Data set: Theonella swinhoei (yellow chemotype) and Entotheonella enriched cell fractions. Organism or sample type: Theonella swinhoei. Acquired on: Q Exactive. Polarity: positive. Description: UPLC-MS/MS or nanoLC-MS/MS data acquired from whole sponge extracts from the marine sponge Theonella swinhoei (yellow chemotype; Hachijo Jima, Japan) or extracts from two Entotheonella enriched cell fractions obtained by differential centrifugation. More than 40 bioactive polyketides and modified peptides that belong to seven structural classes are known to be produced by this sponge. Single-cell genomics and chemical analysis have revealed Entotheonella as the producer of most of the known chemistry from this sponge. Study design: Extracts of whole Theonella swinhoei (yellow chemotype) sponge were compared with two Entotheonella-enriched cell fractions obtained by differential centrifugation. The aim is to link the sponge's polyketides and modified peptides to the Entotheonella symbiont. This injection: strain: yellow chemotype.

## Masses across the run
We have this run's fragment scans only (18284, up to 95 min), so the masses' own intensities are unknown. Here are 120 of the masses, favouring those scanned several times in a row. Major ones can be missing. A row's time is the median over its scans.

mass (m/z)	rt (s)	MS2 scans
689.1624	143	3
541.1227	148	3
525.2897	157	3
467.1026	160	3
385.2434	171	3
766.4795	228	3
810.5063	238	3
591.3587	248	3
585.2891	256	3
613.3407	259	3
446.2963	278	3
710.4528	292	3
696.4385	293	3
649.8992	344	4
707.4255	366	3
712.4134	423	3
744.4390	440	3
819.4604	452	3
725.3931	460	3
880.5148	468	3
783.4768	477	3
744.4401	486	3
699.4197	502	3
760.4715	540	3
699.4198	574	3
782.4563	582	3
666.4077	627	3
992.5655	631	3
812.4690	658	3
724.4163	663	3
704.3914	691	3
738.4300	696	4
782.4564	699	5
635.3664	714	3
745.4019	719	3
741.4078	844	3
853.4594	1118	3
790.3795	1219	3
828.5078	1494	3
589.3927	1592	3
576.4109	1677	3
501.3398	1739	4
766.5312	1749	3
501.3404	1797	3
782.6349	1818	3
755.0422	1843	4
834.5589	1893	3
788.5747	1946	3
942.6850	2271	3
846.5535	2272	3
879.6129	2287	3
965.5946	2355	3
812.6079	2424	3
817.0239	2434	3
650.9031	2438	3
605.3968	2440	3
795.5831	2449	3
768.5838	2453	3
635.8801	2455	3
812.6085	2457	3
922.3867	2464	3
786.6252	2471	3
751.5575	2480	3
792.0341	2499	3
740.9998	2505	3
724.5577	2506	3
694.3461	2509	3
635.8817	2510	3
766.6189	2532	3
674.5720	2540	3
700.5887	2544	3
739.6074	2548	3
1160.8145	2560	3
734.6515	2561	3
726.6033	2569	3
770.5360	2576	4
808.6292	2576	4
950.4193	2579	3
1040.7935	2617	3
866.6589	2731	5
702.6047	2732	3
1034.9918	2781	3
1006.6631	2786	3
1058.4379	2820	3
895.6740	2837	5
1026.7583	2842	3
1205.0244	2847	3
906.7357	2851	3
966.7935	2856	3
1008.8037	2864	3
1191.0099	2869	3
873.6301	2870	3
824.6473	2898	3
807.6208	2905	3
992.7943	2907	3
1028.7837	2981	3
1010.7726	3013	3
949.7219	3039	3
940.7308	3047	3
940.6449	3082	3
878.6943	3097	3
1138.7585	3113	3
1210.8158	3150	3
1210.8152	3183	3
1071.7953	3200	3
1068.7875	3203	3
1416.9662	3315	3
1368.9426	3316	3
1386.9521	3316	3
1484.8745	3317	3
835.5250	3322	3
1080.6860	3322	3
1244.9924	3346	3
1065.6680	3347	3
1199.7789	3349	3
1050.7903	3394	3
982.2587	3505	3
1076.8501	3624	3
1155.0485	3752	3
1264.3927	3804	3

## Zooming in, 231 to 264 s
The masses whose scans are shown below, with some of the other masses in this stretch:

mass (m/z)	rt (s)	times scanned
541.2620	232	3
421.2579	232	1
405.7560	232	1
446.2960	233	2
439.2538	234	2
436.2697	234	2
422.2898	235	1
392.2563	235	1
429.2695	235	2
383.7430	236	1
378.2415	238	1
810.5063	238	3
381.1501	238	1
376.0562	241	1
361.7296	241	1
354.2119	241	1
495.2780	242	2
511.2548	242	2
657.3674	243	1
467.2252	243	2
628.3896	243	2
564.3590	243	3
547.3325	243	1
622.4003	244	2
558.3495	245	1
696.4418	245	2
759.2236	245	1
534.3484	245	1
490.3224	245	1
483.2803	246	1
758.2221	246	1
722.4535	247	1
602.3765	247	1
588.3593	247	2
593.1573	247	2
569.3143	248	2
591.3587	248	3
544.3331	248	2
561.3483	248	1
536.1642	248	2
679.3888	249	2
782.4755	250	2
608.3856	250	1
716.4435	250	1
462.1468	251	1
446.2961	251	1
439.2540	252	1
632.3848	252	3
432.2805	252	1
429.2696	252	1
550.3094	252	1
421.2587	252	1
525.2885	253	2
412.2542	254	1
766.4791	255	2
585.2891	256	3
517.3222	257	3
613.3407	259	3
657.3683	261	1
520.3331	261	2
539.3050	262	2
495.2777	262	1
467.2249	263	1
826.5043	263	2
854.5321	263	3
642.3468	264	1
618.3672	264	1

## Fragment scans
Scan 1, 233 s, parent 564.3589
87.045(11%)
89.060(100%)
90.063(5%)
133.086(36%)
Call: Formula C24H50O13, ion [M+NH4]+. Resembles dodecaethylene glycol (OCCOCCOCCOCCOCCOCCOCCOCCOCCOCCOCCOCCO) but not peak for peak; possibly an isomer.
Fragment ions:
- 87.045 C4H7O2+
- 89.060 C4H9O2+

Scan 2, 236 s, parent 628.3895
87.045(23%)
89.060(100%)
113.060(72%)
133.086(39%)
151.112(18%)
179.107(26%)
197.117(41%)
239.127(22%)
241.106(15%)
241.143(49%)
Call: Best ion formula, uncertain: C29H58NO13+.
Fragment ions:
- 87.045 C4H7O2+
- 89.060 C4H9O2+
- 113.060 C6H9O2+
- 151.112 C10H15O+
- 179.107 C11H15O2+
- 197.117 C11H17O3+
- 239.127 C13H19O4+
- 241.106 C12H17O5+
- 241.143 C13H21O4+

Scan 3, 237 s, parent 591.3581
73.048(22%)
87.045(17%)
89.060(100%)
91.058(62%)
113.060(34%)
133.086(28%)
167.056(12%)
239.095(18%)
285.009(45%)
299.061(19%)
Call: Best ion formula, uncertain: C26H55O14+.
Fragment ions:
- 87.045 C4H7O2+
- 89.060 C4H9O2+
- 113.060 C6H9O2+
- 167.056 C5H11O6+
- 239.095 C12H15O5+
Possible structures for C26H54O14 [M+H]+ (probability):
- HO-PEG13-OH, OCCOCCOCCOCCOCCOCCOCCOCCOCCOCCOCCOCCOCCO 16%
- other 84%

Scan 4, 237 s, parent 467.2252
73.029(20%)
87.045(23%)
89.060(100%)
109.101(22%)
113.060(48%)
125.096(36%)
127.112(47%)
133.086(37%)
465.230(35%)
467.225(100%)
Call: Likely formula C19H40O10 ([M+K]+, ion C19H40KO10+). Another ion of the same compound would help confirm this.
Fragment ions:
- 73.029 C3H5O2+
- 87.045 C4H7O2+
- 89.060 C4H9O2+
- 109.101 C8H13+
- 113.060 C6H9O2+
- 125.096 C8H13O+
- 127.112 C8H15O+
- 467.225 C19H40KO10+ precursor

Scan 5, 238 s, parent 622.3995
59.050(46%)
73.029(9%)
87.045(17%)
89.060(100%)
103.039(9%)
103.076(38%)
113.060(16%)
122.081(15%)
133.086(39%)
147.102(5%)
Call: [M+NH4]+ of C27H56O14; best candidate, uncertain: COCCOCCOCCOCCOCCOCCOCCOCCOCCOCCOCCOCCOCCO. Class: Organooxygen compounds.
Fragment ions:
- 59.050 C3H7O+
- 73.029 C3H5O2+
- 87.045 C4H7O2+
- 89.060 C4H9O2+
- 103.039 C4H7O3+
- 103.076 C5H11O2+
- 113.060 C6H9O2+
- 147.102 C7H15O3+
Possible structures for C27H56O14 [M+NH4]+ (probability):
- COCCOCCOCCOCCOCCOCCOCCOCCOCCOCCOCCOCCOCCO 62%
- other 38%

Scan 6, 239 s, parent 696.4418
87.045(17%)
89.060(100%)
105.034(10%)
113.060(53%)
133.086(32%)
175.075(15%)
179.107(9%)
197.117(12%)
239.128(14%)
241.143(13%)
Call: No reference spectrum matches. Ranked ion formulas (unconfirmed): C34H67NO11P+, score 0.14. Small ions: 89.060 C4H9O2+, 87.045 C4H7O2+.

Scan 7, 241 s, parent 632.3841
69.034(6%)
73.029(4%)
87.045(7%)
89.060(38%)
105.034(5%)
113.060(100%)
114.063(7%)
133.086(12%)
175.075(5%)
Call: Likely formula C28H54O14 ([M+NH4]+, ion C28H58NO14+).
Fragment ions:
- 69.034 C4H5O+
- 73.029 C3H5O2+
- 87.045 C4H7O2+
- 89.060 C4H9O2+
- 105.034 C7H5O+
- 113.060 C6H9O2+
- 175.075 C11H11O2+
Possible structures for C28H54O14 [M+NH4]+ (probability):
- C=C(C)C(=O)OCCOCCOCCOCCOCCOCCOCCOCCOCCOCCOCCOCCO 59%
- other 41%

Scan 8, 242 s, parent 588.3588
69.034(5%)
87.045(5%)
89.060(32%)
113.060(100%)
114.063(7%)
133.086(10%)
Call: Likely formula C26H50O13 ([M+NH4]+, ion C26H54NO13+).
Fragment ions:
- 69.034 C4H5O+
- 87.045 C4H7O2+
- 89.060 C4H9O2+
- 113.060 C6H9O2+
Possible structures for C26H50O13 [M+NH4]+ (probability):
- C=C(C)C(=O)OCCOCCOCCOCCOCCOCCOCCOCCOCCOCCOCCO 60%
- other 40%

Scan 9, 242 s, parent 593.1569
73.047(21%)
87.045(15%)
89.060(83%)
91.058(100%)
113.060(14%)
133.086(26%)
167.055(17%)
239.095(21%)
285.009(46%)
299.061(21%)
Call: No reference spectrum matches. No formula scored well. Small ions: 89.060 C4H9O2+, 87.045 C4H7O2+.

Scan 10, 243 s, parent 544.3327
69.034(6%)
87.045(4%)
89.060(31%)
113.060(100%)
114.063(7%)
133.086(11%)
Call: Tentatively C=C(C)C(=O)OCCOCCOCCOCCOCCOCCOCCOCCOCCOCCO or a related isomer (C24H46O12, [M+NH4]+).
Fragment ions:
- 69.034 C4H5O+
- 87.045 C4H7O2+
- 89.060 C4H9O2+
- 113.060 C6H9O2+
Possible structures for C24H46O12 [M+NH4]+ (probability):
- C=C(C)C(=O)OCCOCCOCCOCCOCCOCCOCCOCCOCCOCCO 41%
- C#COCCOCCOCCOCCOCCOCCOCCOCCOCCOCCOCCO 7%
- other 52%

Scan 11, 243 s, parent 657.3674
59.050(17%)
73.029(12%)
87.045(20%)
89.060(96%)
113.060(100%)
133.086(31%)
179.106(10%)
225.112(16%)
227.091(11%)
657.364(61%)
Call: [M+Na]+ of C28H58O15; best candidate, uncertain: HO-PEG14-OH, OCCOCCOCCOCCOCCOCCOCCOCCOCCOCCOCCOCCOCCOCCO. Another ion of the same compound would help confirm this.
Fragment ions:
- 59.050 C3H7O+
- 73.029 C3H5O2+
- 87.045 C4H7O2+
- 89.060 C4H9O2+
- 113.060 C6H9O2+
- 657.364 C28H58NaO15+ precursor

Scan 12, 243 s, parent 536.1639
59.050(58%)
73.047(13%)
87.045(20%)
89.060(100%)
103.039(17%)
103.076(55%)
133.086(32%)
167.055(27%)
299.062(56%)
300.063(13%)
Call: Likely siloxane background ion. A better scan would help confirm this.

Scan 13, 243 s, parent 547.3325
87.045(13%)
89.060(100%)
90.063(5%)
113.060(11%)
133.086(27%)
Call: [M+H]+ of C24H50O13, probably dodecaethylene glycol, OCCOCCOCCOCCOCCOCCOCCOCCOCCOCCOCCOCCO.
Fragment ions:
- 87.045 C4H7O2+
- 89.060 C4H9O2+
- 113.060 C6H9O2+
Possible structures for C24H50O13 [M+H]+ (probability):
- dodecaethylene glycol, OCCOCCOCCOCCOCCOCCOCCOCCOCCOCCOCCOCCO 83%
- other 17%

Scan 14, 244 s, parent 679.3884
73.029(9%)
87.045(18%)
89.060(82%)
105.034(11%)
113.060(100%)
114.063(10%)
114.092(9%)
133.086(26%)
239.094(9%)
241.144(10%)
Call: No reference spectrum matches. No formula scored well. Small ions: 89.060 C4H9O2+, 87.045 C4H7O2+, 73.029 C3H5O2+.

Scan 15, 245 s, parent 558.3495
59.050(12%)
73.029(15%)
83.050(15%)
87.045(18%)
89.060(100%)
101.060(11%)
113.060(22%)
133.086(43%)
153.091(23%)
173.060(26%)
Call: Best ion formula, uncertain: C25H52NO12+. Another ion of the same compound would help confirm this.
Fragment ions:
- 59.050 C3H7O+
- 73.029 C3H5O2+
- 83.050 C5H7O+
- 87.045 C4H7O2+
- 89.060 C4H9O2+
- 101.060 C5H9O2+
- 113.060 C6H9O2+
- 153.091 C9H13O2+

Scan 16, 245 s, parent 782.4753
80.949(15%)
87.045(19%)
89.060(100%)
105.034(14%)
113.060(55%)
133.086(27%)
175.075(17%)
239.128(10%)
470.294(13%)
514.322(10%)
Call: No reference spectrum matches. No formula scored well. Small ions: 89.060 C4H9O2+, 87.045 C4H7O2+.

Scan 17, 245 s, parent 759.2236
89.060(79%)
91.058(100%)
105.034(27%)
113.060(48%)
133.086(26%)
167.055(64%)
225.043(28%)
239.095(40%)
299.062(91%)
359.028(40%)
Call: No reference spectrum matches. No formula scored well. Small ions: 89.060 C4H9O2+.

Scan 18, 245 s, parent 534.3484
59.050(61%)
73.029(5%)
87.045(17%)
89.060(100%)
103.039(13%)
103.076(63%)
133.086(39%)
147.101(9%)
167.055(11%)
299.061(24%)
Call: [M+NH4]+ of C23H48O12, probably COCCOCCOCCOCCOCCOCCOCCOCCOCCOCCOCCO.
Fragment ions:
- 59.050 C3H7O+
- 73.029 C3H5O2+
- 87.045 C4H7O2+
- 89.060 C4H9O2+
- 103.039 C4H7O3+
- 103.076 C5H11O2+
- 147.101 C7H15O3+
- 167.055 C5H11O6+
Possible structures for C23H48O12 [M+NH4]+ (probability):
- COCCOCCOCCOCCOCCOCCOCCOCCOCCOCCOCCO 71%
- other 29%

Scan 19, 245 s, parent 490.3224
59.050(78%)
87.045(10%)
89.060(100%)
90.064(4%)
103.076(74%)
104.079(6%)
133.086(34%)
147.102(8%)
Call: [M+NH4]+ of C21H44O11, probably COCCOCCOCCOCCOCCOCCOCCOCCOCCOCCO.
Fragment ions:
- 59.050 C3H7O+
- 87.045 C4H7O2+
- 89.060 C4H9O2+
- 103.076 C5H11O2+
- 147.102 C7H15O3+
Possible structures for C21H44O11 [M+NH4]+ (probability):
- COCCOCCOCCOCCOCCOCCOCCOCCOCCOCCO 73%
- other 27%

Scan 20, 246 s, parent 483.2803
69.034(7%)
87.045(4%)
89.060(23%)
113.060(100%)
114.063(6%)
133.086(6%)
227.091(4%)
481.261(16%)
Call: Likely formula C22H42O11 ([M+H]+, ion C22H43O11+).
Fragment ions:
- 69.034 C4H5O+
- 87.045 C4H7O2+
- 89.060 C4H9O2+
- 113.060 C6H9O2+
- 227.091 C11H15O5+
Possible structures for C22H42O11 [M+H]+ (probability):
- C=C(C)C(=O)OCCOCCOCCOCCOCCOCCOCCOCCOCCO 32%
- C#COCCOCCOCCOCCOCCOCCOCCOCCOCCOCCO 3%
- other 65%

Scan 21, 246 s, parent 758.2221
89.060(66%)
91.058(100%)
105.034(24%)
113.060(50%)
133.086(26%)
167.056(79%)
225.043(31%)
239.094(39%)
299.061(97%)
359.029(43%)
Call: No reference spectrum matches. No formula scored well. Small ions: 89.060 C4H9O2+.

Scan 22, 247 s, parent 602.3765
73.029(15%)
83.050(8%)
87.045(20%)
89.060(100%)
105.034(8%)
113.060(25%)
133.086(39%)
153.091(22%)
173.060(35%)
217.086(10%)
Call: Best ion formula, uncertain: C27H56NO13+. Another ion of the same compound would help confirm this.
Fragment ions:
- 73.029 C3H5O2+
- 83.050 C5H7O+
- 87.045 C4H7O2+
- 89.060 C4H9O2+
- 105.034 C7H5O+
- 113.060 C6H9O2+
- 153.091 C9H13O2+
- 217.086 C13H13O3+

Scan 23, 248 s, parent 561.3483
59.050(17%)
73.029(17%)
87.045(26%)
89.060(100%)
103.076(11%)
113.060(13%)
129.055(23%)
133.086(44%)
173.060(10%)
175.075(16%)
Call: Best ion formula, uncertain: C25H53O13+.
Fragment ions:
- 59.050 C3H7O+
- 73.029 C3H5O2+
- 87.045 C4H7O2+
- 89.060 C4H9O2+
- 103.076 C5H11O2+
- 113.060 C6H9O2+
- 129.055 C6H9O3+
- 175.075 C11H11O2+
Possible structures for C25H52O13 [M+H]+ (probability):
- COCCOCCOCCOCCOCCOCCOCCOCCOCCOCCOCCOCCO 36%
- other 64%

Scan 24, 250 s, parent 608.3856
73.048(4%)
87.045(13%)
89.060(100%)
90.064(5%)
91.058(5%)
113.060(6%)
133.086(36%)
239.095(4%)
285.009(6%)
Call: [M+NH4]+ of C26H54O14: HO-PEG13-OH, OCCOCCOCCOCCOCCOCCOCCOCCOCCOCCOCCOCCOCCO.
Fragment ions:
- 87.045 C4H7O2+
- 89.060 C4H9O2+
- 113.060 C6H9O2+
Possible structures for C26H54O14 [M+NH4]+ (probability):
- HO-PEG13-OH, OCCOCCOCCOCCOCCOCCOCCOCCOCCOCCOCCOCCOCCO 95%
- other 5%

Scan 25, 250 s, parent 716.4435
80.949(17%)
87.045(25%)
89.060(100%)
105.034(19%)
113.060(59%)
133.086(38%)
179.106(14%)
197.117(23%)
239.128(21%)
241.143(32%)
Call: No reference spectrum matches. Ranked ion formulas (unconfirmed): C33H66NO15+, score 0.09. Small ions: 89.060 C4H9O2+, 87.045 C4H7O2+.

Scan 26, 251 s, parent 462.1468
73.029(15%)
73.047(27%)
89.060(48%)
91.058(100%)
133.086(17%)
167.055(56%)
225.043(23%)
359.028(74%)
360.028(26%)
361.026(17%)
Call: Likely siloxane background ion.

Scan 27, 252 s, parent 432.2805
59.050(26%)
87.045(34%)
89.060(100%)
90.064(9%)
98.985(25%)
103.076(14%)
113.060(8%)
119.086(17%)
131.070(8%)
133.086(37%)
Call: [M+NH4]+ of C18H38O10; probably Nonaethylene glycol, OCCOCCOCCOCCOCCOCCOCCOCCOCCO or a near isomer.
Fragment ions:
- 59.050 C3H7O+
- 87.045 C4H7O2+
- 89.060 C4H9O2+
- 103.076 C5H11O2+
- 113.060 C6H9O2+
- 119.086 C9H11+
- 131.070 C6H11O3+
Possible structures for C18H38O10 [M+NH4]+ (probability):
- Nonaethylene glycol, OCCOCCOCCOCCOCCOCCOCCOCCOCCO 41%
- other 59%

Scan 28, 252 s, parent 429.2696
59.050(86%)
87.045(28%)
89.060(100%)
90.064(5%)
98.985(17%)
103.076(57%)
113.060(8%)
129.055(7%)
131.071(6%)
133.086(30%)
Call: [M+H]+ of C19H40O10; best candidate, uncertain: nonaethylene glycol monomethyl ether, COCCOCCOCCOCCOCCOCCOCCOCCOCCO.
Fragment ions:
- 59.050 C3H7O+
- 87.045 C4H7O2+
- 89.060 C4H9O2+
- 103.076 C5H11O2+
- 113.060 C6H9O2+
- 129.055 C6H9O3+
- 131.071 C6H11O3+
Possible structures for C19H40O10 [M+H]+ (probability):
- nonaethylene glycol monomethyl ether, COCCOCCOCCOCCOCCOCCOCCOCCOCCO 52%
- other 48%

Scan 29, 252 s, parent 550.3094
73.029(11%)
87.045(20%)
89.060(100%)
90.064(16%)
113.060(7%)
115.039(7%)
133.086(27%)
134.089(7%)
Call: Likely formula C22H44O14 ([M+NH4]+, ion C22H48NO14+).
Fragment ions:
- 73.029 C3H5O2+
- 87.045 C4H7O2+
- 89.060 C4H9O2+
- 113.060 C6H9O2+
- 115.039 C5H7O3+

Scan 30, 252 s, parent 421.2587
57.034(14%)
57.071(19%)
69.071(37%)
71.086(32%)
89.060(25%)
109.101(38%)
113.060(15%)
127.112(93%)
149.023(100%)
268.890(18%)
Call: Likely formula C24H36O6 ([M+H]+, ion C24H37O6+).
Fragment ions:
- 57.034 C3H5O+
- 57.071 C4H9+
- 69.071 C5H9+
- 71.086 C5H11+
- 109.101 C8H13+
- 113.060 C6H9O2+
- 127.112 C8H15O+

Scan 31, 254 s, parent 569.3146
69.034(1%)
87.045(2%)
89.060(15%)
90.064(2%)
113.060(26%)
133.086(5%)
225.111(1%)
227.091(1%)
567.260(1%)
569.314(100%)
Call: [M+Na]+ of C24H50O13, probably dodecaethylene glycol, OCCOCCOCCOCCOCCOCCOCCOCCOCCOCCOCCOCCO. Class: Organooxygen compounds. Another ion of the same compound would help confirm this.
Fragment ions:
- 69.034 C4H5O+
- 87.045 C4H7O2+
- 89.060 C4H9O2+
- 113.060 C6H9O2+
- 569.314 C24H50NaO13+ precursor

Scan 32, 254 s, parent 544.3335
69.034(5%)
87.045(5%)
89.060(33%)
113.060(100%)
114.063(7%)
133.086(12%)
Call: Tentatively C=C(C)C(=O)OCCOCCOCCOCCOCCOCCOCCOCCOCCOCCO or a related isomer (C24H46O12, [M+NH4]+).
Fragment ions:
- 69.034 C4H5O+
- 87.045 C4H7O2+
- 89.060 C4H9O2+
- 113.060 C6H9O2+
Possible structures for C24H46O12 [M+NH4]+ (probability):
- C=C(C)C(=O)OCCOCCOCCOCCOCCOCCOCCOCCOCCOCCO 41%
- C#COCCOCCOCCOCCOCCOCCOCCOCCOCCOCCOCCO 7%
- other 52%

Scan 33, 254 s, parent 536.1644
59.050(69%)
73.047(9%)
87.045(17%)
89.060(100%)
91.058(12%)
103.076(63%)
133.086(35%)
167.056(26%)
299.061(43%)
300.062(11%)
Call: Likely siloxane background ion. A better scan would help confirm this.

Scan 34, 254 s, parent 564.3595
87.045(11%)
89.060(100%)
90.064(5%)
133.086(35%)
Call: [M+NH4]+ of C24H50O13. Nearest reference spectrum dodecaethylene glycol, OCCOCCOCCOCCOCCOCCOCCOCCOCCOCCOCCOCCO; the fit is partial, so an isomer is as likely.
Fragment ions:
- 87.045 C4H7O2+
- 89.060 C4H9O2+

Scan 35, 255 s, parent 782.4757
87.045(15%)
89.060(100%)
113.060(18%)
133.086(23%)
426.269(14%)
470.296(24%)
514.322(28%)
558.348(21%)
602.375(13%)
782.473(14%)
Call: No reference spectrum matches. No formula scored well. Small ions: 89.060 C4H9O2+, 87.045 C4H7O2+.

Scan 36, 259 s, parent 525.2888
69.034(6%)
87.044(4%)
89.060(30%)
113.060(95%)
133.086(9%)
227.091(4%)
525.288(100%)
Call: [M+Na]+ of C22H46O12, probably undecaethylene glycol, OCCOCCOCCOCCOCCOCCOCCOCCOCCOCCOCCO. Another ion of the same compound would help confirm this.
Fragment ions:
- 69.034 C4H5O+
- 87.044 C4H7O2+
- 89.060 C4H9O2+
- 113.060 C6H9O2+
- 525.288 C22H46NaO12+ precursor

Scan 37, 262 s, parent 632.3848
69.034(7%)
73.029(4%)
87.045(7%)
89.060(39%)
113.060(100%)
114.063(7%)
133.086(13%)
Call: Likely formula C28H54O14 ([M+NH4]+, ion C28H58NO14+).
Fragment ions:
- 69.034 C4H5O+
- 73.029 C3H5O2+
- 87.045 C4H7O2+
- 89.060 C4H9O2+
- 113.060 C6H9O2+
Possible structures for C28H54O14 [M+NH4]+ (probability):
- C=C(C)C(=O)OCCOCCOCCOCCOCCOCCOCCOCCOCCOCCOCCOCCO 59%
- other 41%

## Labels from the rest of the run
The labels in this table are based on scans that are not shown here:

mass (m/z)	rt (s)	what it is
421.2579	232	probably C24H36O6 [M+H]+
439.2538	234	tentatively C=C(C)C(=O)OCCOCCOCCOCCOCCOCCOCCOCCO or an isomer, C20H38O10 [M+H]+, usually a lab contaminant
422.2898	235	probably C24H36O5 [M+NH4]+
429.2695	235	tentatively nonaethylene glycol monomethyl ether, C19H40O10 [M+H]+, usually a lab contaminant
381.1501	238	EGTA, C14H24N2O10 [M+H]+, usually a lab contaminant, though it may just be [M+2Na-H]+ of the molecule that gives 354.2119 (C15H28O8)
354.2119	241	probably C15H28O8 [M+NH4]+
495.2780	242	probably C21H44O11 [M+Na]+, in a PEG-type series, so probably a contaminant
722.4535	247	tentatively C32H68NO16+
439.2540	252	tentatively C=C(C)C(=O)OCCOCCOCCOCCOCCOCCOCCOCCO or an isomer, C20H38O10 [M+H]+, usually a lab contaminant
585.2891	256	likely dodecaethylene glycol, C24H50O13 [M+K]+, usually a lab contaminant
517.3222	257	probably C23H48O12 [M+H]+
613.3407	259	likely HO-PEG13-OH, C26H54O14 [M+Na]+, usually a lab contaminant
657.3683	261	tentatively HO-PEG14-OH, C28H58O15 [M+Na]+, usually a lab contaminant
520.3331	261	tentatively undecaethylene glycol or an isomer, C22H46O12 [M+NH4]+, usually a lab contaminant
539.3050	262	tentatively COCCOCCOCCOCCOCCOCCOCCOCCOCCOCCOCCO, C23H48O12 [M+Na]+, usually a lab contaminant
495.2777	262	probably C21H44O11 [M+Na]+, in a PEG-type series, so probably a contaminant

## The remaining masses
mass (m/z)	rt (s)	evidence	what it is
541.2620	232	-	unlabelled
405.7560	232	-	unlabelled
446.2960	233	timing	probably [M+NH4]+ of the molecule that gives 429.2695 (tentatively nonaethylene glycol monomethyl ether), usually a lab contaminant
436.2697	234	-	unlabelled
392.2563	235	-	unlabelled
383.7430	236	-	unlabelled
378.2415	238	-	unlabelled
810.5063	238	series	probably an ethoxylated polymer, one of a series with steps of C2H4O
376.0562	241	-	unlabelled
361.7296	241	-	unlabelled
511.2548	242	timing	probably [M+K]+ of the molecule that gives 495.2780 (C21H44O11), in a PEG-type series, so probably a contaminant
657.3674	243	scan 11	tentatively HO-PEG14-OH, C28H58O15 [M+Na]+, usually a lab contaminant
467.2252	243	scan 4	probably C19H40O10 [M+K]+
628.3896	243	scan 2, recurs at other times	tentatively C29H58NO13+ (perhaps background, or a peak's tail)
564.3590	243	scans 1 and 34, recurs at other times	tentatively dodecaethylene glycol or an isomer, C24H50O13 [M+NH4]+, usually a lab contaminant (perhaps background, or a peak's tail)
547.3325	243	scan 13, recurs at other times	likely dodecaethylene glycol, C24H50O13 [M+H]+, usually a lab contaminant (perhaps background, or a peak's tail)
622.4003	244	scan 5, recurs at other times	tentatively COCCOCCOCCOCCOCCOCCOCCOCCOCCOCCOCCOCCOCCO, C27H56O14 [M+NH4]+, usually a lab contaminant (perhaps background, or a peak's tail)
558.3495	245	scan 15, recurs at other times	tentatively C25H52NO12+ (perhaps background, or a peak's tail)
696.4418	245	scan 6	unlabelled
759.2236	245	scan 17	unlabelled
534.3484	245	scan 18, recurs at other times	likely COCCOCCOCCOCCOCCOCCOCCOCCOCCOCCOCCO, C23H48O12 [M+NH4]+, usually a lab contaminant (perhaps background, or a peak's tail)
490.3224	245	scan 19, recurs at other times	likely COCCOCCOCCOCCOCCOCCOCCOCCOCCOCCO, C21H44O11 [M+NH4]+, usually a lab contaminant (perhaps background, or a peak's tail)
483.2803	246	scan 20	probably C22H42O11 [M+H]+
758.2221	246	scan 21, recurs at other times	unlabelled (perhaps background, or a peak's tail)
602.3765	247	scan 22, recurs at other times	tentatively C27H56NO13+ (perhaps background, or a peak's tail)
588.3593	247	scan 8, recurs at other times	probably C26H50O13 [M+NH4]+ (perhaps background, or a peak's tail)
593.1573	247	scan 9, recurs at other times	unlabelled (perhaps background, or a peak's tail)
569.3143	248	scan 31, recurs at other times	likely dodecaethylene glycol, C24H50O13 [M+Na]+, usually a lab contaminant (perhaps background, or a peak's tail)
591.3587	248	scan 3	tentatively C26H55O14+
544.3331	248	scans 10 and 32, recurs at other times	tentatively C=C(C)C(=O)OCCOCCOCCOCCOCCOCCOCCOCCOCCOCCO or an isomer, C24H46O12 [M+NH4]+, usually a lab contaminant (perhaps background, or a peak's tail)
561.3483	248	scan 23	tentatively C25H53O13+
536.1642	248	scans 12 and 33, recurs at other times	probably a siloxane background ion (perhaps background, or a peak's tail)
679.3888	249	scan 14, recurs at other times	unlabelled (perhaps background, or a peak's tail)
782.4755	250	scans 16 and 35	unlabelled
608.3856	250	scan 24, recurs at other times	HO-PEG13-OH, C26H54O14 [M+NH4]+, usually a lab contaminant (perhaps background, or a peak's tail)
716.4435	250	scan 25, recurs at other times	unlabelled (perhaps background, or a peak's tail)
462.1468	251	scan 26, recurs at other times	probably a siloxane background ion (perhaps background, or a peak's tail)
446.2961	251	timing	probably [M+NH4]+ of the molecule that gives 429.2696 (tentatively nonaethylene glycol monomethyl ether), usually a lab contaminant
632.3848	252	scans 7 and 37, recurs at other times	probably C28H54O14 [M+NH4]+ (perhaps background, or a peak's tail)
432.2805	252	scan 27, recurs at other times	likely Nonaethylene glycol or an isomer, C18H38O10 [M+NH4]+, usually a lab contaminant (perhaps background, or a peak's tail)
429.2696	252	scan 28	tentatively nonaethylene glycol monomethyl ether, C19H40O10 [M+H]+, usually a lab contaminant
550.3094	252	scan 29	probably C22H44O14 [M+NH4]+
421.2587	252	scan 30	probably C24H36O6 [M+H]+
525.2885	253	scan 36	likely undecaethylene glycol, C22H46O12 [M+Na]+, usually a lab contaminant
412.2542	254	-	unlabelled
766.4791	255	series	probably an ethoxylated polymer, one of a series with steps of C2H4O
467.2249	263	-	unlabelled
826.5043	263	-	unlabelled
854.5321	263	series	probably an ethoxylated polymer, one of a series with steps of C2H4O
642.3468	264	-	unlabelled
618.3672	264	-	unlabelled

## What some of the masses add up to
- At 235 s, 2 masses probably come from one molecule, tentatively nonaethylene glycol monomethyl ether (C19H40O10), usually a lab contaminant: 429.2695 [M+H]+ and 446.2960 [M+NH4]+.
- At 242 s, 2 masses probably come from one molecule, C21H44O11, in a PEG-type series, so probably a contaminant: 495.2780 [M+Na]+ and 511.2548 [M+K]+.
- At 252 s, 2 masses probably come from one molecule, tentatively nonaethylene glycol monomethyl ether (C19H40O10), usually a lab contaminant: 429.2696 [M+H]+ and 446.2961 [M+NH4]+.